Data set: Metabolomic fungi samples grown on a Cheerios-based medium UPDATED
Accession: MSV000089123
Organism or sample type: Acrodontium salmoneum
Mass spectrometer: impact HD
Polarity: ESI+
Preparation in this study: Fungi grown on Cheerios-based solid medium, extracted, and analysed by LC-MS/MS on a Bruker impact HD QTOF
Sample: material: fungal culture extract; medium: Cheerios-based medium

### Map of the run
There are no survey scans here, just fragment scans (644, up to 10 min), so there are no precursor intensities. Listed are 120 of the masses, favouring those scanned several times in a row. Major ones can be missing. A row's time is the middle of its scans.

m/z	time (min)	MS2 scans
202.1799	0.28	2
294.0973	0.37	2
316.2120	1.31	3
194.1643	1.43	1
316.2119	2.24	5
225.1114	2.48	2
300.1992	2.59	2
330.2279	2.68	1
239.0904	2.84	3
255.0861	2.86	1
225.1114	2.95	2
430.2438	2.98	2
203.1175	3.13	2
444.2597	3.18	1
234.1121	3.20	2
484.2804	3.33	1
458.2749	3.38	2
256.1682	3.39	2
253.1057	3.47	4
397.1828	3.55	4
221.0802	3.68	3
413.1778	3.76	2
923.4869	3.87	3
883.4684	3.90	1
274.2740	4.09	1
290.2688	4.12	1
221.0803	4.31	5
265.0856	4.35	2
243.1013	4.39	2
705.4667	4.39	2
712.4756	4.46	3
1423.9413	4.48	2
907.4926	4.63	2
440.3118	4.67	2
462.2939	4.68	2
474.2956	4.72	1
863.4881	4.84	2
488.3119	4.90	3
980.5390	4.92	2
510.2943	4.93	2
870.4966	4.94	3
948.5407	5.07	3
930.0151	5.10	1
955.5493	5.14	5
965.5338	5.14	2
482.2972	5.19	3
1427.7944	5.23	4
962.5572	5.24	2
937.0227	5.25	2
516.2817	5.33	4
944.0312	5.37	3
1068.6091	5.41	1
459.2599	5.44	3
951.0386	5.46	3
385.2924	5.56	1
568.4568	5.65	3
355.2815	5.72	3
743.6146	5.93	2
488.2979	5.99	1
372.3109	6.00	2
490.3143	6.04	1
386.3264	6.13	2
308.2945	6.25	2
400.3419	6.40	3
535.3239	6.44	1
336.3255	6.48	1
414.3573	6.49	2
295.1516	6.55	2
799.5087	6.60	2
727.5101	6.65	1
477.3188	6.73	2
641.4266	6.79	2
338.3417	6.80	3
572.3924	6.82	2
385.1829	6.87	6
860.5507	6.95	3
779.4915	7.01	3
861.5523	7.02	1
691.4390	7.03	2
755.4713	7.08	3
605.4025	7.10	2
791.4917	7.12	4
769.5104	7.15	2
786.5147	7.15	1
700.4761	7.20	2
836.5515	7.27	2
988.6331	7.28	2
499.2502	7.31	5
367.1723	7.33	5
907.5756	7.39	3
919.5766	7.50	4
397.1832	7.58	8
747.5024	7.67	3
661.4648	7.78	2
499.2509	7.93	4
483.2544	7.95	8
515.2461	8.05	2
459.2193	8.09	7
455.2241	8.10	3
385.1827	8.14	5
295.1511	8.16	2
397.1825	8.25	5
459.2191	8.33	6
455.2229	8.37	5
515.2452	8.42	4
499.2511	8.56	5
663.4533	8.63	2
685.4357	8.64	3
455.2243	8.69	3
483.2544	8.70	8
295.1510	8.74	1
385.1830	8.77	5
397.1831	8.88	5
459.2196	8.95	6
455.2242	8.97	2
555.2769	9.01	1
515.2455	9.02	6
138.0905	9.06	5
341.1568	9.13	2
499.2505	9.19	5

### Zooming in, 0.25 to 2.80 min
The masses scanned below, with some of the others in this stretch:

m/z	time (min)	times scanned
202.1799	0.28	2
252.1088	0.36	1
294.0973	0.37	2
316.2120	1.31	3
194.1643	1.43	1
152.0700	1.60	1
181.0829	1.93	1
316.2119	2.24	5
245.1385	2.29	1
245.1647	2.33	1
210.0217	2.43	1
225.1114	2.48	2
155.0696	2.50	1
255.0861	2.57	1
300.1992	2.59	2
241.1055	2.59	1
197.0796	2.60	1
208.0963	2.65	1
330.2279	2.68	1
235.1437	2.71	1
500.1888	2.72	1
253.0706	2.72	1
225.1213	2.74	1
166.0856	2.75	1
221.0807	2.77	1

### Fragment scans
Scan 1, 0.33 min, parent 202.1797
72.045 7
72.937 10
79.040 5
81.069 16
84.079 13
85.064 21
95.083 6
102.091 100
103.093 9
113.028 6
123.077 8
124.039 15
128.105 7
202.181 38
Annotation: Composition C11H24NO2+; not identified further. This scan alone may not settle the call.
Ranked candidates for C11H23NO2 [M+H]+:
  4-Hydroxy-1-(2-hydroxyethyl)-2,2,6,6-tetramethylpiperidine, CC1(C)CC(O)CC(C)(C)N1CCO 21%
  none of these 79%
Annotated peaks:
  202.181 precursor
  128.105 C7H14NO+ (C4H10O lost)
  102.091 C5H12NO+
  85.064 C5H9O+
  84.079 C5H10N+
  81.069 C6H9+
  72.045 C3H6NO+

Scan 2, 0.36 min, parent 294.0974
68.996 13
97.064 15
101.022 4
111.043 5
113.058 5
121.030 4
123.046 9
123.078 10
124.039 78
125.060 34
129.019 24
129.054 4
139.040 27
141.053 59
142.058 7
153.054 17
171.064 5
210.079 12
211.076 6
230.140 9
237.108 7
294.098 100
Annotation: Low-mass fragments fit 153.054 C8H9O3+, 129.054 C6H9O3+, 124.039 C6H6NO2+, 111.043 C6H7O2+, 101.022 C4H5O3+.

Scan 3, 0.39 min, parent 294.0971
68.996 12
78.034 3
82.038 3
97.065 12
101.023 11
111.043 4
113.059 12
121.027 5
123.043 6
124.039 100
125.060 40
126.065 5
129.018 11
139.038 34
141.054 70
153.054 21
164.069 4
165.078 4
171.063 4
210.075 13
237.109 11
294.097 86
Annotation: Ranked ion formulas (unconfirmed): C14H16NO6+, score 0.88. If right, neutral C14H15NO6, [M+H]+. Assuming C14H16NO6+: assigned ions: 210.075 C10H12NO4+, 153.054 C8H9O3+, 141.054 C7H9O3+, 139.038 C7H7O3+, 129.018 C5H5O4+, 125.060 C7H9O2+, 124.039 C6H6NO2+, 121.027 C7H5O2+, 113.059 C6H9O2+, 111.043 C6H7O2+, 101.023 C4H5O3+, 97.065 C6H9O+, 68.996 C3HO2+.

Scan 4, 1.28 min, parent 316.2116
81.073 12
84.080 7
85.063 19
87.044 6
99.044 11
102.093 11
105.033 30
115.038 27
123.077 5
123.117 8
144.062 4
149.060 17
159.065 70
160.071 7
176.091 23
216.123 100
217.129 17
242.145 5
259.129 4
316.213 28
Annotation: C16H30NO5+; most likely C16H29NO5 as [M+H]+. No structure assigned.
Ranked candidates for C16H29NO5 [M+H]+:
  COC(=O)CCC(=O)OCCN1C(C)(C)CC(O)CC1(C)C 62%
  C=C(CC(=O)OC)OOCCN1C(C)(C)CC(O)CC1(C)C 6%
  COC(=O)CCC(=O)OCCN1C(C)(C)CCC(O)C1(C)C 3%
  none of these 29%
Annotated peaks:
  316.213 precursor
  176.091 C7H14NO4+
  159.065 C7H11O4+
  149.060 C9H9O2+
  123.117 C9H15+
  115.038 C5H7O3+
  105.033 C7H5O+
  99.044 C5H7O2+
  87.044 C4H7O2+
  84.080 C5H10N+

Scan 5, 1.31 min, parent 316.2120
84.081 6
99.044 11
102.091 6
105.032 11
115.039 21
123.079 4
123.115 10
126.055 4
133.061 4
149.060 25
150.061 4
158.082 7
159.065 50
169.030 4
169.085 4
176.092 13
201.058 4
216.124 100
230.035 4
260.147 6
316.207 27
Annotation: Composition C16H30NO5+; not identified further.

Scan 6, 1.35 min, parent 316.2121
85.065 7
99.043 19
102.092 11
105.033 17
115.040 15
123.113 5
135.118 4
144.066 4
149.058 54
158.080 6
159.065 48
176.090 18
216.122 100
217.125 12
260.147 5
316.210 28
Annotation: [M+H]+ of C16H29NO5; a weak lead is COC(=O)CCC(=O)OCCN1C(C)(C)CC(O)CC1(C)C or something close to it.
Ranked candidates for C16H29NO5 [M+H]+:
  COC(=O)CCC(=O)OCCN1C(C)(C)CC(O)CC1(C)C 41%
  C=C(CC(=O)OC)OOCCN1C(C)(C)CC(O)CC1(C)C 7%
  COC(=O)CCC(=O)OCCN1C(C)(C)CCC(O)C1(C)C 5%
  none of these 47%
Annotated peaks:
  316.210 precursor
  260.147 C12H22NO5+ (C4H8 lost)
  216.122 C10H18NO4+
  176.090 C7H14NO4+
  159.065 C7H11O4+
  158.080 C7H12NO3+
  149.058 C9H9O2+
  105.033 C7H5O+
  102.092 C5H12NO+
  99.043 C5H7O2+
  85.065 C5H9O+

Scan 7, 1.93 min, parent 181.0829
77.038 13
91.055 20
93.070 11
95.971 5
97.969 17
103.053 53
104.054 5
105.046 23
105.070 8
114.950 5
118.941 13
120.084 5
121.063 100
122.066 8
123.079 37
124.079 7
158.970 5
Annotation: No confident match or formula.

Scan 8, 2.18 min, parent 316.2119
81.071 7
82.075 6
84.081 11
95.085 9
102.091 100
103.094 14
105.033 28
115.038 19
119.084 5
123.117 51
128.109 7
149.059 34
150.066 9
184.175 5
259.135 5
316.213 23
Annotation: C16H30NO5+; most likely C16H29NO5 as [M+H]+. No structure assigned.
Ranked candidates for C16H29NO5 [M+H]+:
  COC(=O)CCC(=O)OCCN1C(C)(C)CC(O)CC1(C)C 21%
  COC(=O)CCC(=O)OC1CC(C)(C)N(CCO)C(C)(C)C1 (in silico) 6%
  none of these 73%
Annotated peaks:
  316.213 precursor
  149.059 C9H9O2+
  123.117 C9H15+
  115.038 C5H7O3+
  105.033 C7H5O+
  102.091 C5H12NO+
  95.085 C7H11+
  84.081 C5H10N+

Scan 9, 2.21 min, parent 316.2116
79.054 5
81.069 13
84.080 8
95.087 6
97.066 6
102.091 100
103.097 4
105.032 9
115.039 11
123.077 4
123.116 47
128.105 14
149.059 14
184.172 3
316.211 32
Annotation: C16H30NO5+; most likely C16H29NO5 as [M+H]+. No structure assigned.
Ranked candidates for C16H29NO5 [M+H]+:
  COC(=O)CCC(=O)OCCN1C(C)(C)CC(O)CC1(C)C 11%
  CC1(C)CC(OC(=O)CCCC(=O)O)CC(C)(C)N1CCO (in silico) 3%
  COC(=O)CCC(=O)OC1CC(C)(C)N(CCO)C(C)(C)C1 (in silico) 3%
  none of these 83%
Annotated peaks:
  316.211 precursor
  149.059 C9H9O2+
  123.116 C9H15+
  115.039 C5H7O3+
  105.032 C7H5O+
  102.091 C5H12NO+
  84.080 C5H10N+
  81.069 C6H9+
  79.054 C6H7+

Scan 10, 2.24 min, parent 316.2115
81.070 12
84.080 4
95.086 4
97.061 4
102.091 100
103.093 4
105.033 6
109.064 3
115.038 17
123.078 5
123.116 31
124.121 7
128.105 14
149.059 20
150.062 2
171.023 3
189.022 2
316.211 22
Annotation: C16H30NO5+; most likely C16H29NO5 as [M+H]+. No structure assigned. Class: Fatty Acyls.
Ranked candidates for C16H29NO5 [M+H]+:
  COC(=O)CCC(=O)OCCN1C(C)(C)CC(O)CC1(C)C 11%
  CC1(C)CC(OC(=O)CCCC(=O)O)CC(C)(C)N1CCO (in silico) 3%
  COC(=O)CCC(=O)OC1CC(C)(C)N(CCO)C(C)(C)C1 (in silico) 3%
  none of these 83%
Annotated peaks:
  316.211 precursor
  149.059 C9H9O2+
  123.116 C9H15+
  115.038 C5H7O3+
  105.033 C7H5O+
  102.091 C5H12NO+
  84.080 C5H10N+
  81.070 C6H9+

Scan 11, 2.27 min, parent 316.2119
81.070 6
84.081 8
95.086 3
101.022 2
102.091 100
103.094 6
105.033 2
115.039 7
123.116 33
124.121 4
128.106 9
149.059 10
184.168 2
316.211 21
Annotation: C16H30NO5+; most likely C16H29NO5 as [M+H]+. No structure assigned.
Ranked candidates for C16H29NO5 [M+H]+:
  COC(=O)CCC(=O)OCCN1C(C)(C)CC(O)CC1(C)C 11%
  CC1(C)CC(OC(=O)CCCC(=O)O)CC(C)(C)N1CCO (in silico) 3%
  COC(=O)CCC(=O)OC1CC(C)(C)N(CCO)C(C)(C)C1 (in silico) 3%
  none of these 83%
Annotated peaks:
  316.211 precursor
  149.059 C9H9O2+
  128.106 C7H14NO+
  123.116 C9H15+
  115.039 C5H7O3+
  102.091 C5H12NO+
  84.081 C5H10N+
  81.070 C6H9+

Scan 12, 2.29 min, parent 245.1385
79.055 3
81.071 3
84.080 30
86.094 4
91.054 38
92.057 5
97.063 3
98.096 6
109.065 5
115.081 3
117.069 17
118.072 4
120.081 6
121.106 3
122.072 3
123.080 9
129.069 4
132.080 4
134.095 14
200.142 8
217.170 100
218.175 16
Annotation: Low-mass fragments fit 134.095 C9H12N+, 109.065 C7H9O+, 98.096 C6H12N+, 84.080 C5H10N+. Possible markers: 84.080 (lysine or pipecolate immonium).

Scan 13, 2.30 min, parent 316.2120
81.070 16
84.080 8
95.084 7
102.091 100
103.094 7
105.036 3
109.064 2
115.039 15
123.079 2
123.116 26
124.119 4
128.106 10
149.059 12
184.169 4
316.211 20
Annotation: C16H30NO5+; most likely C16H29NO5 as [M+H]+. No structure assigned.
Ranked candidates for C16H29NO5 [M+H]+:
  COC(=O)CCC(=O)OCCN1C(C)(C)CC(O)CC1(C)C 11%
  CC1(C)CC(OC(=O)CCCC(=O)O)CC(C)(C)N1CCO (in silico) 3%
  COC(=O)CCC(=O)OC1CC(C)(C)N(CCO)C(C)(C)C1 (in silico) 3%
  none of these 83%
Annotated peaks:
  316.211 precursor
  184.169 C11H22NO+
  149.059 C9H9O2+
  128.106 C7H14NO+
  123.116 C9H15+
  115.039 C5H7O3+
  102.091 C5H12NO+
  95.084 C7H11+
  84.080 C5H10N+
  81.070 C6H9+

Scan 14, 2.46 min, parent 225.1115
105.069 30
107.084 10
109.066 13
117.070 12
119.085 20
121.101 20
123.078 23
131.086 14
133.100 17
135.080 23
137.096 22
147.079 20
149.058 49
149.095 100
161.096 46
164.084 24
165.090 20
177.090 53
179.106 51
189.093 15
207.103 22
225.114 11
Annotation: C12H17O4+; most likely C12H16O4 as [M+H]+. No structure assigned.
Annotated peaks:
  179.106 C11H15O2+ (CH2O2 lost)
  177.090 C11H13O2+ (CH4O2 lost)
  165.090 C10H13O2+ (C2H4O2 lost)
  161.096 C11H13O+ (CH2O2 + H2O lost)
  149.095 C10H13O+ (C2H4O3 lost)
  137.096 C9H13O+ (C3H4O3 lost)
  135.080 C9H11O+ (C3H6O3 lost)
  133.100 C10H13+ (C2H4O4 lost)
  121.101 C9H13+
  119.085 C9H11+
  117.070 C9H9+
  105.069 C8H9+

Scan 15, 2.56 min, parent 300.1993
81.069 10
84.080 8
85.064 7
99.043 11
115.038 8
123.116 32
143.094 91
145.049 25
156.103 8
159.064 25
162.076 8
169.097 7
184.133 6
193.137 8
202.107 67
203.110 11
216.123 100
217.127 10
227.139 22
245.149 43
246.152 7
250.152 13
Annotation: Low-mass fragments fit 123.116 C9H15+, 99.043 C5H7O2+, 84.080 C5H10N+, 81.069 C6H9+.

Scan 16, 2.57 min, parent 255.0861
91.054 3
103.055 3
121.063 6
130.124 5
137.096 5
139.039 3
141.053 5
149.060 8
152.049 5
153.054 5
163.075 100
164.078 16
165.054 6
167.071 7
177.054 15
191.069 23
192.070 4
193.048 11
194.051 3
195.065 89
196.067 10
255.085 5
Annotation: C12H15O6+; most likely C12H14O6 as [M+H]+. No structure assigned.
Annotated peaks:
  255.085 precursor
  195.065 C10H11O4+ (C2H4O2 lost)
  193.048 C10H9O4+ (C2H6O2 lost)
  191.069 C11H11O3+ (CH2O2 + H2O lost)
  177.054 C10H9O3+ (C2H6O3 lost)
  165.054 C9H9O3+ (C3H6O3 lost)
  163.075 C10H11O2+ (C2H4O4 lost)
  153.054 C8H9O3+
  149.060 C9H9O2+
  141.053 C7H9O3+
  137.096 C9H13O+
  121.063 C8H9O+

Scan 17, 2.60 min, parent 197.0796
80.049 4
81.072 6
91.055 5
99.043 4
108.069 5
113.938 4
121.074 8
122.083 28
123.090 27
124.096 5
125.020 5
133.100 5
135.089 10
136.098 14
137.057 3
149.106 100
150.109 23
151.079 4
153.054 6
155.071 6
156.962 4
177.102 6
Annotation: Low-mass fragments fit 153.054 C8H9O3+.

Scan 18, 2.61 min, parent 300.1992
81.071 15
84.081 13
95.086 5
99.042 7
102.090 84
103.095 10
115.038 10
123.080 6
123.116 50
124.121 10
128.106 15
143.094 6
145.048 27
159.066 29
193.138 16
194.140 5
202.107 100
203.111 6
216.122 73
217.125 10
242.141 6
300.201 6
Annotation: Reads as magnesium adduct ion (MgC12H31NO4Na+).

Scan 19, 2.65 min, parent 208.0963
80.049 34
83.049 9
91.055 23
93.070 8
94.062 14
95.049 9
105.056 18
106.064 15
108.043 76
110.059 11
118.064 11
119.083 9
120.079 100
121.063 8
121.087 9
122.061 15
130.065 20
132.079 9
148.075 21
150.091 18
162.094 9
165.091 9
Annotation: C11H14NO3+; most likely C11H13NO3 as [M+H]+. No structure assigned.
Ranked candidates for C11H13NO3 [M+H]+:
  Toloxatone, Cc1cccc(N2CC(CO)OC2=O)c1 20%
  CC(C)C1C(=O)OCc2ccc(C=O)n21 6%
  none of these 74%
Annotated peaks:
  165.091 C10H13O2+ (HNCO lost)
  150.091 C9H12NO+ (C2H2O2 lost)
  148.075 C9H10NO+ (C2H4O2 lost)
  132.079 C9H10N+ (C2H4O3 lost)
  130.065 C9H8N+ (C2H6O3 lost)
  121.063 C8H9O+ (C3H5NO2 lost)
  120.079 C8H10N+ (C3H4O3 lost)
  118.064 C8H8N+ (C3H6O3 lost)
  110.059 C6H8NO+ (C5H6O2 lost)
  108.043 C6H6NO+
  106.064 C7H8N+
  105.056 C7H7N+•
  95.049 C6H7O+
  93.070 C7H9+
  83.049 C5H7O+
  80.049 C5H6N+

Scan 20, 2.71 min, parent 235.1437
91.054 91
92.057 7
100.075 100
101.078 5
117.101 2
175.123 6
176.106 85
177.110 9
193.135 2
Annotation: C13H19N2O2+; most likely C13H18N2O2 as [M+H]+. No structure assigned. Class: Benzene and substituted derivatives.
Ranked candidates for C13H18N2O2 [M+H]+:
  CC(=O)NCCCNC(=O)Cc1ccccc1 (in silico) 24%
  none of these 76%
Annotated peaks:
  176.106 C11H14NO+ (C2H5NO lost)
  100.075 C5H10NO+
  91.054 C7H7+

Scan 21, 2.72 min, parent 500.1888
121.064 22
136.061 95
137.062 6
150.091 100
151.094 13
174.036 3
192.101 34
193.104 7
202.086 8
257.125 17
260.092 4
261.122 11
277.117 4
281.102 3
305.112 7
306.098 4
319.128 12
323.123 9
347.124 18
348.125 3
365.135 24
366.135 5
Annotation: C22H26N7O7+; most likely C22H25N7O7 as [M+H]+. No structure assigned.
Ranked candidates for C22H25N7O7 [M+H]+:
  COc1ccc(CC(NC(C)=O)C(=O)NC2C(C(=O)O)OC(n3cnc4c(N)ncnc43)C2O)cc1 (in silico) 18%
  none of these 82%
Annotated peaks:
  347.124 C18H15N6O2+
  306.098 C16H12N5O2+
  277.117 C14H17N2O4+
  261.122 C14H17N2O3+
  192.101 C11H14NO2+
  150.091 C9H12NO+
  136.061 C5H6N5+
  121.064 C8H9O+

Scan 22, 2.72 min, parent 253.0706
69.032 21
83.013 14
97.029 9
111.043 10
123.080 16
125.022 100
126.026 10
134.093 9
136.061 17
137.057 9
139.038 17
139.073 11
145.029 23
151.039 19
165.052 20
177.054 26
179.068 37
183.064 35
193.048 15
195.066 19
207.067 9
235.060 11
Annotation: Composition C12H13O6+; not identified further.
Annotated peaks:
  193.048 C10H9O4+ (C2H4O2 lost)
  183.064 C9H11O4+ (C3H2O2 lost)
  177.054 C10H9O3+ (C2H4O3 lost)
  151.039 C8H7O3+
  139.038 C7H7O3+
  125.022 C6H5O3+
  111.043 C6H7O2+
  83.013 C4H3O2+
  69.032 C4H5O+

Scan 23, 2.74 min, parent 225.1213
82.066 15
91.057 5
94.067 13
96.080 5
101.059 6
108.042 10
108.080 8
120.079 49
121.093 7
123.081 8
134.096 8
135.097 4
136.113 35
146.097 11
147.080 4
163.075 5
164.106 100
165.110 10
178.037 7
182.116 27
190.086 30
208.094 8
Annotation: Low-mass fragments fit 134.096 C9H12N+, 120.079 C8H10N+, 108.080 C7H10N+, 101.059 C5H9O2+, 96.080 C6H10N+. Possible markers: 120.079 (phenylalanine immonium).

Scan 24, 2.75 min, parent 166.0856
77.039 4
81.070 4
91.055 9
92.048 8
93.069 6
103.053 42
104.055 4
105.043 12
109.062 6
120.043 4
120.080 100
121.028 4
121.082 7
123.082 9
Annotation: [M+H]+ of C9H11NO2, probably Phenylalanine, NC(Cc1ccccc1)C(=O)O. This scan alone may not settle the call.
Ranked candidates for C9H11NO2 [M+H]+:
  Phenylalanine, NC(Cc1ccccc1)C(=O)O 83%
  none of these 17%
Annotated peaks:
  121.028 C7H5O2+ (C2H7N lost)
  120.080 C8H10N+ phenylalanine immonium
  120.043 C7H6NO+ (C2H6O lost)
  103.053 C8H7+ (CH5NO2 lost)
  93.069 C7H9+ (C2H3NO2 lost)
  77.039 C6H5+ phenyl

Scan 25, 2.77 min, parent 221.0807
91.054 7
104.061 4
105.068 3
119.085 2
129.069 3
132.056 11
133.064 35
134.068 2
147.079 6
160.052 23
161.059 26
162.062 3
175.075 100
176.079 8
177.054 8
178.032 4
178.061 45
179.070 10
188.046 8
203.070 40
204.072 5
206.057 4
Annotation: C12H13O4+; most likely C12H12O4 as [M+H]+. No structure assigned.
Annotated peaks:
  179.070 C10H11O3+ (C2H2O lost)
  178.061 C10H10O3+•
  177.054 C10H9O3+ (C2H4O lost)
  175.075 C11H11O2+ (CH2O2 lost)
  161.059 C10H9O2+ (C2H4O2 lost)
  160.052 C10H8O2+•
  147.079 C10H11O+ (C2H2O3 lost)
  133.064 C9H9O+ (C3H4O3 lost)
  132.056 C9H8O+•
  91.054 C7H7+

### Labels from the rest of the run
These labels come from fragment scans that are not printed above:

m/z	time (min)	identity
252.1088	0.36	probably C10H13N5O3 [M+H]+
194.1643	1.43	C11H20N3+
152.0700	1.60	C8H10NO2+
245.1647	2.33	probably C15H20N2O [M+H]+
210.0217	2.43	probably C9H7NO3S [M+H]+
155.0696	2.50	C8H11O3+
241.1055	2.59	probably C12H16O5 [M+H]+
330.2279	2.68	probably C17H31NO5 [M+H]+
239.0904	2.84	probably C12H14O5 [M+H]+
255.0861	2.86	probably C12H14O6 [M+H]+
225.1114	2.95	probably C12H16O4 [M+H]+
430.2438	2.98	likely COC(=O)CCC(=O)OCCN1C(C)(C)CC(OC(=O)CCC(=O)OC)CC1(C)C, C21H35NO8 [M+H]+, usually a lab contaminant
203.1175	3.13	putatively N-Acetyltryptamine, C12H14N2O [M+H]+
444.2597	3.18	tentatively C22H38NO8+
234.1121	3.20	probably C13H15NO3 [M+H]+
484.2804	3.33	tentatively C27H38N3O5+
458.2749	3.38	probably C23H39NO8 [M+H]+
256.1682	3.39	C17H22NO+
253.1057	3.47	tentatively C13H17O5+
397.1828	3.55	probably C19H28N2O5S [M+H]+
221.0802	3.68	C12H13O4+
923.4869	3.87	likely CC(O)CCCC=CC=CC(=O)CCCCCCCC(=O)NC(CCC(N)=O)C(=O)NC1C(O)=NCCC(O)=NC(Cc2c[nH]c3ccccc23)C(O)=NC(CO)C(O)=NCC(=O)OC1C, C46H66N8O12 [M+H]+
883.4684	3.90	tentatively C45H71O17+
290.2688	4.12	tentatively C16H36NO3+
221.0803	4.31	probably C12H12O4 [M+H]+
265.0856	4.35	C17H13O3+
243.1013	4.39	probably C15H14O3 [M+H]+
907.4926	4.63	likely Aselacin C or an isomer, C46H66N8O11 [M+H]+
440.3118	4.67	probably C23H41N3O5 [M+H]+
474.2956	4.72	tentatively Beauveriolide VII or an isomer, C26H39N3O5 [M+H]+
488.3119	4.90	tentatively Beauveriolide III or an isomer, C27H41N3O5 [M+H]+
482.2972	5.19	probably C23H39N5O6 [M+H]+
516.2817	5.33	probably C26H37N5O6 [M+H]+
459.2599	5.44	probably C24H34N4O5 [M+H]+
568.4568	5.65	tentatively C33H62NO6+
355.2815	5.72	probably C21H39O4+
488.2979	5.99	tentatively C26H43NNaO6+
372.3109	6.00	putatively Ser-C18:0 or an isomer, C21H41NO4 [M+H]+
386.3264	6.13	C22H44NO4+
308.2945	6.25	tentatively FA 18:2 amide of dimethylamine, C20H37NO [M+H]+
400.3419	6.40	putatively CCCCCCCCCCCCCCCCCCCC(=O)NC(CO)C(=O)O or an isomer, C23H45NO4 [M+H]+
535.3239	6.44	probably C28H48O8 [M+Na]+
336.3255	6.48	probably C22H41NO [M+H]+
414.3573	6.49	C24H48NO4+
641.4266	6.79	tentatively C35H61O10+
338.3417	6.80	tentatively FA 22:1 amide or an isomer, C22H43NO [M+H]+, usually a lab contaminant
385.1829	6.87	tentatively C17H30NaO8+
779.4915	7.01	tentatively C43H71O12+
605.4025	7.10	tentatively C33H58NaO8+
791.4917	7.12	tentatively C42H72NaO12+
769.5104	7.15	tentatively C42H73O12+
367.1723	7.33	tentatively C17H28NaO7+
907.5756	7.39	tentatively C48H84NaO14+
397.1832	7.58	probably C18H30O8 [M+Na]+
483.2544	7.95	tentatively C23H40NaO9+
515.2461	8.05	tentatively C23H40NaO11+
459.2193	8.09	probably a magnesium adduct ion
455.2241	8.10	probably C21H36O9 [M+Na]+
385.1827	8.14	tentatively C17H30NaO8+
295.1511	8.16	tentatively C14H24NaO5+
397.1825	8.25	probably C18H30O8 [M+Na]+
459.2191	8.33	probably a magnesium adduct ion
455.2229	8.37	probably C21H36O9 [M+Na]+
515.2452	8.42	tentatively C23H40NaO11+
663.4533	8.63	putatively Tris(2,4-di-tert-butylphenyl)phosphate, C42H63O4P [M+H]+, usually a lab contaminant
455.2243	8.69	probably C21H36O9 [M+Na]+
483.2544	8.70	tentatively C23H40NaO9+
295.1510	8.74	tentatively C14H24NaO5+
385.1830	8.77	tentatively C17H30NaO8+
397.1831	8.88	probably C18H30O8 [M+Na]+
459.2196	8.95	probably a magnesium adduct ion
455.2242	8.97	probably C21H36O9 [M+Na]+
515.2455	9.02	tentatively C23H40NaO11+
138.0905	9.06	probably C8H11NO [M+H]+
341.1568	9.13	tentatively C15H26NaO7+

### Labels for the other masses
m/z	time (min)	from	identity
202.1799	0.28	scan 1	probably C11H24NO2+
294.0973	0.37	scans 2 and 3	not assigned
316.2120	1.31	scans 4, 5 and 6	tentatively COC(=O)CCC(=O)OCCN1C(C)(C)CC(O)CC1(C)C or an isomer, C16H29NO5 [M+H]+, usually a lab contaminant
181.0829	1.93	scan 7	not assigned
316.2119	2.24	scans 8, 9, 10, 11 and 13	probably C16H29NO5 [M+H]+
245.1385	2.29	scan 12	not assigned
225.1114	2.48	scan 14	probably C12H16O4 [M+H]+
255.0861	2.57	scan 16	probably C12H14O6 [M+H]+
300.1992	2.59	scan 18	probably a magnesium adduct ion
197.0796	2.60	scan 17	not assigned
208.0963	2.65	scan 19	probably C11H13NO3 [M+H]+
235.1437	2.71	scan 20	probably C13H18N2O2 [M+H]+
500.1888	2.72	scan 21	probably C22H25N7O7 [M+H]+
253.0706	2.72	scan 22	C12H13O6+
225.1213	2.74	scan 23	not assigned
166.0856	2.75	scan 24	likely Phenylalanine, C9H11NO2 [M+H]+
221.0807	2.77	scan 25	probably C12H12O4 [M+H]+
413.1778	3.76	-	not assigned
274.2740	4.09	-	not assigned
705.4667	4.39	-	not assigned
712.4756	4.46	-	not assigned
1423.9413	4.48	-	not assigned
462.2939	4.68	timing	probably [M+Na]+ of the molecule that gives 440.3118 (C23H41N3O5)
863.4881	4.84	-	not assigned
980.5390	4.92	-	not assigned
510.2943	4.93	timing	probably [M+Na]+ of the molecule that gives 488.3119 (tentatively Beauveriolide III or an isomer)
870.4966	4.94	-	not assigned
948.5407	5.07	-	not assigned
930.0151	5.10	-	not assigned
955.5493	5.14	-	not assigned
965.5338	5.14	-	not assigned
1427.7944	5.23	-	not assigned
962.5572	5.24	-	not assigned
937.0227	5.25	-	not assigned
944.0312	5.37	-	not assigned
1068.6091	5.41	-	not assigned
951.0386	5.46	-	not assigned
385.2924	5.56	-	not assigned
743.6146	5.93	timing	probably [2M+H]+ of the molecule that gives 372.3109 (putatively Ser-C18:0 or an isomer)
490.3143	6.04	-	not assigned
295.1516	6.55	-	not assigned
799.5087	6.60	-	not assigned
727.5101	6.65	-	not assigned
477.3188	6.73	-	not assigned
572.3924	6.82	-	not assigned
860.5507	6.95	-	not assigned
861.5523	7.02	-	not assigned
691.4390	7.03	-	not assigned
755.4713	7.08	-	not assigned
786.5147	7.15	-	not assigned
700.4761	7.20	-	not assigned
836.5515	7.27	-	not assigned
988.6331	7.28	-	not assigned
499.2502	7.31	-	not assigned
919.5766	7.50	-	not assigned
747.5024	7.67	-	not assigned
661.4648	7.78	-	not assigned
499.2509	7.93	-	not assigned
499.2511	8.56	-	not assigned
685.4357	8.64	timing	probably [M+Na]+ of the molecule that gives 663.4533 (putatively Tris(2,4-di-tert-butylphenyl)phosphate), usually a lab contaminant
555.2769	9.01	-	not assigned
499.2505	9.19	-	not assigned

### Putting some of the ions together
- At 4.67 min, 2 masses probably come from one molecule, C23H41N3O5: 440.3118 [M+H]+ and 462.2939 [M+Na]+.
- At 4.90 min, 2 masses probably come from one molecule, tentatively Beauveriolide III or an isomer (C27H41N3O5): 488.3119 [M+H]+ and 510.2943 [M+Na]+.
- At 6.00 min, 2 masses probably come from one molecule, putatively Ser-C18:0 or an isomer (C21H41NO4): 372.3109 [M+H]+ and 743.6146 [2M+H]+.
- At 8.63 min, 2 masses probably come from one molecule, putatively Tris(2,4-di-tert-butylphenyl)phosphate (C42H63O4P), usually a lab contaminant: 663.4533 [M+H]+ and 685.4357 [M+Na]+.